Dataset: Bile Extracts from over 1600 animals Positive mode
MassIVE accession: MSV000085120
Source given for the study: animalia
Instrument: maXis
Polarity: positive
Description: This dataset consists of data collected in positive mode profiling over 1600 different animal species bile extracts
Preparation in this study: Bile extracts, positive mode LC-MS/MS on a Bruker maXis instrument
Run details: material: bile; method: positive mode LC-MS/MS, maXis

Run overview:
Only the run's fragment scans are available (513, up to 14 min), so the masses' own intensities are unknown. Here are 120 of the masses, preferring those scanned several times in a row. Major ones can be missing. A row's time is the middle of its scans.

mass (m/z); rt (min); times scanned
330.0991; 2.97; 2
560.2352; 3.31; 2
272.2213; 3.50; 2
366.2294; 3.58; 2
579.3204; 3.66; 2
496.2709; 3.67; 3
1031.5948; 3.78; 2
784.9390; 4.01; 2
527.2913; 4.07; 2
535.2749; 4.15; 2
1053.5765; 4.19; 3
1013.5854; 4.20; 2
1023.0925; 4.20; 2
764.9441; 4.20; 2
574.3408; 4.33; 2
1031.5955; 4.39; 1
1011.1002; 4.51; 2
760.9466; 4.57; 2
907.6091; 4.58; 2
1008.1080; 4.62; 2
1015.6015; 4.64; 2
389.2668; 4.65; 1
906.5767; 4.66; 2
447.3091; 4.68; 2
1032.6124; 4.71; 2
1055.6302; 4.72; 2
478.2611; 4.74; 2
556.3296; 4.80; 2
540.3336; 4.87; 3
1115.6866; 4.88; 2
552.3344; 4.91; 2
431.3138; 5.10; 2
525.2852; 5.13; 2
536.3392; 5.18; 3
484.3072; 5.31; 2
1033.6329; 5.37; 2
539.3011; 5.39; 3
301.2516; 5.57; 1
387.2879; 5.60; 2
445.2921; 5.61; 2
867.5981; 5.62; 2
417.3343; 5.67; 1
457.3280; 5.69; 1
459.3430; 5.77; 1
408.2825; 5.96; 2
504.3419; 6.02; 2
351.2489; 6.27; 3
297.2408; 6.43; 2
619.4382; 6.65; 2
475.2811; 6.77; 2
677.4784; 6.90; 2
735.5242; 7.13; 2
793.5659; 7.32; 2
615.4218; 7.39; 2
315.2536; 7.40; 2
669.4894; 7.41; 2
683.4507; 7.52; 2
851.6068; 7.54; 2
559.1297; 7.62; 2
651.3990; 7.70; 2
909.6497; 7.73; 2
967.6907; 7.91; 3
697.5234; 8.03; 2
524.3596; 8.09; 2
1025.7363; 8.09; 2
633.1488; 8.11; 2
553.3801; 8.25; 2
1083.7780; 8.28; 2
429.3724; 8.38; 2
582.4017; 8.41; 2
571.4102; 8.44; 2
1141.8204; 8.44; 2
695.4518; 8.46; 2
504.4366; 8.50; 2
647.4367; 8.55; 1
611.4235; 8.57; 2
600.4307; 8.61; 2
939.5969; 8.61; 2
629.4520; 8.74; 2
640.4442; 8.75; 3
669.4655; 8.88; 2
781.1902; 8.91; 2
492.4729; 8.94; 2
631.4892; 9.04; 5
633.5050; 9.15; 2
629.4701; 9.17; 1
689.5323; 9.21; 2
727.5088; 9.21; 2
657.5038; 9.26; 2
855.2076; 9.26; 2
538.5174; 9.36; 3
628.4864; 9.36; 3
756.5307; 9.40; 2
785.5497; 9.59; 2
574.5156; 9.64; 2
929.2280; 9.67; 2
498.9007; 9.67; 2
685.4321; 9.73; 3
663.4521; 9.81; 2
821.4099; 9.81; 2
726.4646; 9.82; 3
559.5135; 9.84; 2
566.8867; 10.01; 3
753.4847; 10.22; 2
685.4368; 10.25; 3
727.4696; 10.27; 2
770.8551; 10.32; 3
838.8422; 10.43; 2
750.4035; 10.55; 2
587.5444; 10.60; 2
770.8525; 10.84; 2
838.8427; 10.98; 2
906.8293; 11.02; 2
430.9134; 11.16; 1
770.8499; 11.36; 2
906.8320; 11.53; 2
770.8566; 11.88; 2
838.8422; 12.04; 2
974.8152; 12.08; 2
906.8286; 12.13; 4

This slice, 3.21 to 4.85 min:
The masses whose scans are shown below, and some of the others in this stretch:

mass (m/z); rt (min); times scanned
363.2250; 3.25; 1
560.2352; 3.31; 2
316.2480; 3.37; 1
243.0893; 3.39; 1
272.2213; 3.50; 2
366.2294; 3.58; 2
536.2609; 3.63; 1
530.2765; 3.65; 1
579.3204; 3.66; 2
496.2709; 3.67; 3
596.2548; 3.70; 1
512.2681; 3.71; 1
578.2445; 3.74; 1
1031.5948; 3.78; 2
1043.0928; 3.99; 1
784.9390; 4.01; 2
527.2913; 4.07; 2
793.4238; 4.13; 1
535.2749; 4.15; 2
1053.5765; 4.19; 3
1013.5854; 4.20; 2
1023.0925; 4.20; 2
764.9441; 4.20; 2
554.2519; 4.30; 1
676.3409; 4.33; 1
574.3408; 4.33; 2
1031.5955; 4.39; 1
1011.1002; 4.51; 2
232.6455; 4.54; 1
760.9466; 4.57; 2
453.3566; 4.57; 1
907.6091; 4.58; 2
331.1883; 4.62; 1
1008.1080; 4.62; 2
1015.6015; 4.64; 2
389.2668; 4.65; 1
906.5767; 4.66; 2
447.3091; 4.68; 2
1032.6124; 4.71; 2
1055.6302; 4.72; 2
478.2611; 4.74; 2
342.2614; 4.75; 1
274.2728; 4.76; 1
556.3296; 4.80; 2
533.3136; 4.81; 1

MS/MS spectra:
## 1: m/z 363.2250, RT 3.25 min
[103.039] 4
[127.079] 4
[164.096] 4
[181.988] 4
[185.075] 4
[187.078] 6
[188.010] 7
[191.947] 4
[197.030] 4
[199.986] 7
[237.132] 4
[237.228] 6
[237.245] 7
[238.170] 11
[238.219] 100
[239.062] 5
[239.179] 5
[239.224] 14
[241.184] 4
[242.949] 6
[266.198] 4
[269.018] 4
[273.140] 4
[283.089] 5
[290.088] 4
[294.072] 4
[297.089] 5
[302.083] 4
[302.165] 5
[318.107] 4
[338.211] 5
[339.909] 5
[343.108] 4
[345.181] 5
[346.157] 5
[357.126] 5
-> Best ion formula, uncertain: C18H32N2NaO4+. Another ion of the same compound would help confirm this.
Fragment ions:
- 238.219 C15H28NO+
- 103.039 C4H7O3+

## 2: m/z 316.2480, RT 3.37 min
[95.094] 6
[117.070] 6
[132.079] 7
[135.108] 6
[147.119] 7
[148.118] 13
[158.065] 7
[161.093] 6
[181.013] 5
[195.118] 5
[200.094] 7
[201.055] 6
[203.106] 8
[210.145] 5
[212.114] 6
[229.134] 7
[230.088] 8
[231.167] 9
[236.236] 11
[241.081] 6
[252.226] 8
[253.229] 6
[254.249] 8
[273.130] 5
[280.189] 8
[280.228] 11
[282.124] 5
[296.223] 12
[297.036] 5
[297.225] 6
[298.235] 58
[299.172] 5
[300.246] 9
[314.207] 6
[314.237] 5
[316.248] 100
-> Best ion formula, uncertain: C17H34NO4+.

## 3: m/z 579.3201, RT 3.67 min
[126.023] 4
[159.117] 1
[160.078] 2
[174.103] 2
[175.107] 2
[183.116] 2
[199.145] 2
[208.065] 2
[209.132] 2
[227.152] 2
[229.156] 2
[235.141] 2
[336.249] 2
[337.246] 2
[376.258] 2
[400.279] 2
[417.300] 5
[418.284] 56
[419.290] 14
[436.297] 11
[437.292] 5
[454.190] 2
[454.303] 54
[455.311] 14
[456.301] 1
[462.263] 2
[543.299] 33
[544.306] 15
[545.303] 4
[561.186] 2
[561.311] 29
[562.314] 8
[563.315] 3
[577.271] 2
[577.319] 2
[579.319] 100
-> Losses from the precursor: H2O to 561.311, 2 H2O to 543.299. Ranked ion formulas (unconfirmed): C29H47N4O6S+ 0.19.

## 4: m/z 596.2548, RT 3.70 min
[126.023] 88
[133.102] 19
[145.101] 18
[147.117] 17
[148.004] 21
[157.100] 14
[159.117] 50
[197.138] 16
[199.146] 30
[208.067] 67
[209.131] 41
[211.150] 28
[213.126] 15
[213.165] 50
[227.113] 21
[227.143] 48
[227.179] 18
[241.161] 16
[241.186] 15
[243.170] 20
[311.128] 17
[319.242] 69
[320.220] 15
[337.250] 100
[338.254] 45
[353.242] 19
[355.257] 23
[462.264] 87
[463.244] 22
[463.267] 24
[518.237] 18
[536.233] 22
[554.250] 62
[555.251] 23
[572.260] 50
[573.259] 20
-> Best ion formula, uncertain: C26H46NO10S2+. Class: Steroids and steroid derivatives.
Fragment ions:
- 554.250 C24H44NO9S2+
- 536.233 C24H42NO8S2+
- 518.237 C25H42O7S2+•
- 319.242 C24H31+
- 311.128 C19H19O4+
- 241.161 C14H25OS+
- 227.179 C17H23+
- 227.143 C16H19O+
- 227.113 C8H19O7+
- 213.165 C16H21+
- 213.126 C15H17O+
- 211.150 C13H23S+
- 159.117 C12H15+
- 147.117 C11H15+
- 145.101 C11H13+
- 133.102 C10H13+
- 126.023 C2H8NO3S+

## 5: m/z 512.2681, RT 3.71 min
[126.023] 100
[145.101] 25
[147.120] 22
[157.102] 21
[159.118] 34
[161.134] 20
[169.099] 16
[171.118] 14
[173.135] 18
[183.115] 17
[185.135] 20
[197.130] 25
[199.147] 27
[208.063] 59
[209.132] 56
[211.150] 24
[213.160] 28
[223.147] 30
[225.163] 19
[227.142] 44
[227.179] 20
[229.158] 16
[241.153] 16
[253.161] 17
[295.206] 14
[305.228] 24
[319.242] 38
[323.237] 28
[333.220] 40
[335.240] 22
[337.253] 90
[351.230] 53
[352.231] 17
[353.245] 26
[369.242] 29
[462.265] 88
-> The ion is C26H42NO7S+. Class: Steroids and steroid derivatives.
Fragment ions:
- 369.242 C24H33O3+
- 351.230 C24H31O2+
- 337.253 C24H33O+
- 335.240 C21H35OS+
- 333.220 C24H29O+
- 323.237 C23H31O+
- 319.242 C24H31+
- 295.206 C21H27O+
- 253.161 C15H25OS+
- 229.158 C16H21O+
- 227.179 C17H23+
- 227.142 C16H19O+
- 225.163 C17H21+
- 223.147 C17H19+
- 211.150 C16H19+
- 209.132 C16H17+
- 208.063 C7H14NO4S+
- 199.147 C15H19+
- 185.135 C11H21S+
- 173.135 C10H21S+
- 171.118 C13H15+
- 159.118 C12H15+
- 157.102 C12H13+
- 147.120 C8H19S+
- 145.101 C11H13+

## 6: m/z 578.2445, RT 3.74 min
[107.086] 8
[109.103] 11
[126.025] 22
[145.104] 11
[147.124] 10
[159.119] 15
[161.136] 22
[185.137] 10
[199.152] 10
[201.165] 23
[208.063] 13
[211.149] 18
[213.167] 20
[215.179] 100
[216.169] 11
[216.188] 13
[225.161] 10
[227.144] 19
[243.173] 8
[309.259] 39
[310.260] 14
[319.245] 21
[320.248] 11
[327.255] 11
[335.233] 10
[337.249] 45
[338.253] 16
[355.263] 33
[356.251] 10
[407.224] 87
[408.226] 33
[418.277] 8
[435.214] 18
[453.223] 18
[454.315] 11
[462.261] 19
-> C26H44NO9S2+; most likely C26H43NO9S2 as [M+H]+. No structure assigned. Class: Steroids and steroid derivatives. A better scan would help confirm this.
Chance of each structure for C26H43NO9S2 [M+H]+:
- CC(CCC(=O)NCCS(=O)(=O)O)C1CCC2C3CCC4CC(OS(=O)(=O)O)CCC4(C)C3CC(=O)C12C (in silico) (12%)
- none of these (88%)
Fragment ions:
- 462.261 C26H38O7+•
- 454.315 C25H44NO6+
- 407.224 C23H35O4S+
- 356.251 C24H36S+•
- 355.263 C24H35O2+
- 319.245 C21H35S+
- 309.259 C23H33+
- 243.173 C17H23O+
- 227.144 C16H19O+
- 216.188 C16H24+•
- 215.179 C16H23+
- 213.167 C13H25S+
- 211.149 C16H19+
- 208.063 C7H14NO4S+
- 201.165 C15H21+
- 199.152 C12H23S+
- 185.137 C11H21S+
- 161.136 C9H21S+
- 145.104 C8H17S+
- 107.086 C8H11+

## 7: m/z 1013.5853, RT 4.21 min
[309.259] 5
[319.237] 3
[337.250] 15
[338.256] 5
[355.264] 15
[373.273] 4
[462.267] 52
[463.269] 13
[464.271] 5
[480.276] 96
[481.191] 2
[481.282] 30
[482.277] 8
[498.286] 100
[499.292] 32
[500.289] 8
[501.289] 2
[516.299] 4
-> Best ion formula, uncertain: C52H89N2O13S2+. Another ion of the same compound would help confirm this.

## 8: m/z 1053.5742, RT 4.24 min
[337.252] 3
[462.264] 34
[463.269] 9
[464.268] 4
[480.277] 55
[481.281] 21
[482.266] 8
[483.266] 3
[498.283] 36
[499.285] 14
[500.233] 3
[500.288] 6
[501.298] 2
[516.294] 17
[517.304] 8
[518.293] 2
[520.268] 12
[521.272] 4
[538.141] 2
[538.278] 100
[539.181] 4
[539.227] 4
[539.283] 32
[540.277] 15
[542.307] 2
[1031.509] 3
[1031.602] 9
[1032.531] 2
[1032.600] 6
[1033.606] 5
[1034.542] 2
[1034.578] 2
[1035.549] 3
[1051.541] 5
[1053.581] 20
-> The ion is C52H90N2NaO14S2+. Class: Steroids and steroid derivatives.

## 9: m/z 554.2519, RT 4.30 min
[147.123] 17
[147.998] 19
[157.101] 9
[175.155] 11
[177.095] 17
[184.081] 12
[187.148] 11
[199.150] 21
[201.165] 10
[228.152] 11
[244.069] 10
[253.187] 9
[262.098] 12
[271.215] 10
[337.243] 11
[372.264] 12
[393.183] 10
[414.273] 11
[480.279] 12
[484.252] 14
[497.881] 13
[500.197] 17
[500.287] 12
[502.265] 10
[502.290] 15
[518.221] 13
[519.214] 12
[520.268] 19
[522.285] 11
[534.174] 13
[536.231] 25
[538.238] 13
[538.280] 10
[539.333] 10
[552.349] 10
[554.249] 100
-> Best ion formula, uncertain: C29H36N3O8+. A better scan would help confirm this.

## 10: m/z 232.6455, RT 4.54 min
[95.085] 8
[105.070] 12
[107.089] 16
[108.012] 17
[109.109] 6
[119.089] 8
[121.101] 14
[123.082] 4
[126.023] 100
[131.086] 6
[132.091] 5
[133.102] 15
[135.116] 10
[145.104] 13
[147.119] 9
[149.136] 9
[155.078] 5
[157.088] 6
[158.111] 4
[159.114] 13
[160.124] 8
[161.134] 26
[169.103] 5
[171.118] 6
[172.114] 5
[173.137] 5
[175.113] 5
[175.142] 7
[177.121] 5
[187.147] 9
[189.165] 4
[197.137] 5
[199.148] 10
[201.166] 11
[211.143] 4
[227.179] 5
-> Unknown.

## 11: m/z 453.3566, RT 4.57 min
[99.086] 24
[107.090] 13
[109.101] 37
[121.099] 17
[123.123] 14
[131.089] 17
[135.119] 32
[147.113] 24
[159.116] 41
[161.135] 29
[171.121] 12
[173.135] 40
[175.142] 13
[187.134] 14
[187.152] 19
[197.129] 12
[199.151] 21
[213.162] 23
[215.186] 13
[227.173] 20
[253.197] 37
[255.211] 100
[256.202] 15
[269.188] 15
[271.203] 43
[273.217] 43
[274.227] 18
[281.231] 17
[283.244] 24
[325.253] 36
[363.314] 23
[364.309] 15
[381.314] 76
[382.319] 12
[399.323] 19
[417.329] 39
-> The ion is C27H49O5+. Much of the strong signal is not assigned to this ion.

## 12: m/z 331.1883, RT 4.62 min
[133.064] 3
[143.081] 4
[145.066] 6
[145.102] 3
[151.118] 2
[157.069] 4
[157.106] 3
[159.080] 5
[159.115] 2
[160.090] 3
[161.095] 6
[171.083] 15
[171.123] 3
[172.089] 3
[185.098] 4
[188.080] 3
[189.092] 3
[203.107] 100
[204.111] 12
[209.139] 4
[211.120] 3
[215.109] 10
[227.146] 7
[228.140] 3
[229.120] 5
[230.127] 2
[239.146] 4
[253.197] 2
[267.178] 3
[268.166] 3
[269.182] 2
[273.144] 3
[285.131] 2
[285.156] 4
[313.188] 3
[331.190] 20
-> C20H27O4+; most likely C20H26O4 as [M+H]+. No structure assigned. A better scan would help confirm this.
Fragment ions:
- 331.190 precursor
- 203.107 C13H15O2+
- 161.095 C11H13O+
- 159.080 C11H11O+
- 145.066 C10H9O+

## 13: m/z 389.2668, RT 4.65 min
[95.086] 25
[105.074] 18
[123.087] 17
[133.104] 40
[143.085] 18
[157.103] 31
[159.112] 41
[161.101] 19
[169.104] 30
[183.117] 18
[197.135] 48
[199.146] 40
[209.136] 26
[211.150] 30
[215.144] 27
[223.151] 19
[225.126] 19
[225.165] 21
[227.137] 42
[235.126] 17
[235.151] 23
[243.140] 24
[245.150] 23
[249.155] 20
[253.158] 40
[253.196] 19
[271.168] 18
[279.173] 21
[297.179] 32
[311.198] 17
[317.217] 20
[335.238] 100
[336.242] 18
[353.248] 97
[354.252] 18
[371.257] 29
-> The ion is C24H37O4+. Much of the strong signal is not assigned to this ion.

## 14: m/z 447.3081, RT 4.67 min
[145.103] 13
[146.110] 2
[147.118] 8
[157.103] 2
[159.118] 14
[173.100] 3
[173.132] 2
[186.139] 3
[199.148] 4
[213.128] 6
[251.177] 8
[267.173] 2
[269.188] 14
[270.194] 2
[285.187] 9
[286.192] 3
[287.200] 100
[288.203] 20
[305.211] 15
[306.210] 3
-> Best ion formula, uncertain: C27H43O5+. Class: Steroids and steroid derivatives.
Fragment ions:
- 305.211 C19H29O3+
- 287.200 C19H27O2+
- 285.187 C19H25O2+
- 269.188 C19H25O+
- 213.128 C15H17O+
- 199.148 C15H19+
- 159.118 C12H15+
- 147.118 C11H15+

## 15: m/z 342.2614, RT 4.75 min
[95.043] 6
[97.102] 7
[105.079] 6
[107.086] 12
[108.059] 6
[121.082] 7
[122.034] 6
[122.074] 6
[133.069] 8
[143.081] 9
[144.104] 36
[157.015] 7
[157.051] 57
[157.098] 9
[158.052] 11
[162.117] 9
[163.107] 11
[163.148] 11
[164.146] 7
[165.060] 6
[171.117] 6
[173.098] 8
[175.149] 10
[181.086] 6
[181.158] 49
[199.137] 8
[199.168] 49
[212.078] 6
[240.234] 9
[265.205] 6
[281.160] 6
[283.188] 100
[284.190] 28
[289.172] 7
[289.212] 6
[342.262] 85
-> Best ion formula, uncertain: C19H36NO4+.

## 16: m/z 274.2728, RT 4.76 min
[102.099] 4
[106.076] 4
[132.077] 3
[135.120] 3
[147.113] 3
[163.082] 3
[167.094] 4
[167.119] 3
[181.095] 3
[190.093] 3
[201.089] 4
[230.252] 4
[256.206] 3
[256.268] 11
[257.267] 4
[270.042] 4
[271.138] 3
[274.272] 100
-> Best ion formula, uncertain: C16H36NO2+. A better scan would help confirm this.

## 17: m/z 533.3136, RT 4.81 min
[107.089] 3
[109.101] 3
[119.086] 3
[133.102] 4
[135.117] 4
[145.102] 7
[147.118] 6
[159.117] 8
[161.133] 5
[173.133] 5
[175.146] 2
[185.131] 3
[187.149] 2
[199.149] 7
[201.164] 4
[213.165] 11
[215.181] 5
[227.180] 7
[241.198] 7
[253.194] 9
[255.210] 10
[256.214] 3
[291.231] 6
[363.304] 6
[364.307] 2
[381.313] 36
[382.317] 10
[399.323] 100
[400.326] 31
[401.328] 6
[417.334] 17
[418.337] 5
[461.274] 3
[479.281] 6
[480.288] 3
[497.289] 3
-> The ion is C27H49O8S+. Much of the strong signal is not assigned to this ion.

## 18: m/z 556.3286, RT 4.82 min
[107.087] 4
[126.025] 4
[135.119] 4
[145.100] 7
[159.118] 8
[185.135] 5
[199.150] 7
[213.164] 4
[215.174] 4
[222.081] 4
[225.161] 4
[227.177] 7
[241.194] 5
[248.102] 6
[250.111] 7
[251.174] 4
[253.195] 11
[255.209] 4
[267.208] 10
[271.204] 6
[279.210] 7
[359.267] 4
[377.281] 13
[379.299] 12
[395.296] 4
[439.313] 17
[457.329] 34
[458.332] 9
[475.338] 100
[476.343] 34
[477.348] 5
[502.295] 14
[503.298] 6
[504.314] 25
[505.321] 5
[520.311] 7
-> The ion is C29H50NO7S+. A better scan would help confirm this.

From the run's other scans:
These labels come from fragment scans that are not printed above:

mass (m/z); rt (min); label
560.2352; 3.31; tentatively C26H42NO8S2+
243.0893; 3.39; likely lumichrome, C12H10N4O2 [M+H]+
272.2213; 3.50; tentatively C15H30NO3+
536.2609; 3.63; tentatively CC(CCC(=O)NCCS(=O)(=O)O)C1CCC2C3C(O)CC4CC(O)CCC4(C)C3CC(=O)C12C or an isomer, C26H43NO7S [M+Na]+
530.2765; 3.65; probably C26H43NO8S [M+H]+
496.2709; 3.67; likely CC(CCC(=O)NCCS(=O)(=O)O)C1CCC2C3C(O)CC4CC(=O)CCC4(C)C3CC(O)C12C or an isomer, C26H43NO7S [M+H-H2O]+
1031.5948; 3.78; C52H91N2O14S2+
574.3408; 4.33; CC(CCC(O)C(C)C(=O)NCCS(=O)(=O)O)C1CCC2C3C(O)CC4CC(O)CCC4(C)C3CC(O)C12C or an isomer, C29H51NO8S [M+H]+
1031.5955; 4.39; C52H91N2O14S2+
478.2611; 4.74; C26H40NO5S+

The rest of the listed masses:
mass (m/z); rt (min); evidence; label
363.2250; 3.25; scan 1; tentatively C18H32N2NaO4+
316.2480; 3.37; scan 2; tentatively C17H34NO4+
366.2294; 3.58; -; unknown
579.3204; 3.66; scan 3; unknown
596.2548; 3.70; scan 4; tentatively C26H46NO10S2+
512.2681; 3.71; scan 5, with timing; probably [M+H-H2O]+ of the molecule that gives 530.2765 (C26H43NO8S)
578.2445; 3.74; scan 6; probably C26H43NO9S2 [M+H]+
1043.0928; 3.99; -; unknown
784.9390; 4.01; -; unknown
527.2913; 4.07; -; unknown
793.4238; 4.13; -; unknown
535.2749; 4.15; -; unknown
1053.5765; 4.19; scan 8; C52H90N2NaO14S2+
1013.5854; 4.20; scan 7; tentatively C52H89N2O13S2+
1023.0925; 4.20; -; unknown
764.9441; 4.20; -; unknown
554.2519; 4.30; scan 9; tentatively C29H36N3O8+
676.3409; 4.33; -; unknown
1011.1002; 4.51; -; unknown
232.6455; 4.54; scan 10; unknown
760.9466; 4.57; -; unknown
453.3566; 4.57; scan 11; probably C27H49O5+ (the spectrum may be mixed)
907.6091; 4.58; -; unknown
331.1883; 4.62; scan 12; probably C20H26O4 [M+H]+
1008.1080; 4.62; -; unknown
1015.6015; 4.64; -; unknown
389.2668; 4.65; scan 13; probably C24H37O4+ (the spectrum may be mixed)
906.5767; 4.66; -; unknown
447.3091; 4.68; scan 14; tentatively C27H43O5+
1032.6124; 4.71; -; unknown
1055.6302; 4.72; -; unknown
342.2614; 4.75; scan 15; tentatively C19H36NO4+
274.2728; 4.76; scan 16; tentatively C16H36NO2+
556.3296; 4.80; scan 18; probably C29H50NO7S+
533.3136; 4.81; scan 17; probably C27H49O8S+ (the spectrum may be mixed)

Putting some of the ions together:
- At 3.65 min, 2 masses probably come from one molecule, C26H43NO8S: 530.2765 [M+H]+ and 512.2681 [M+H-H2O]+.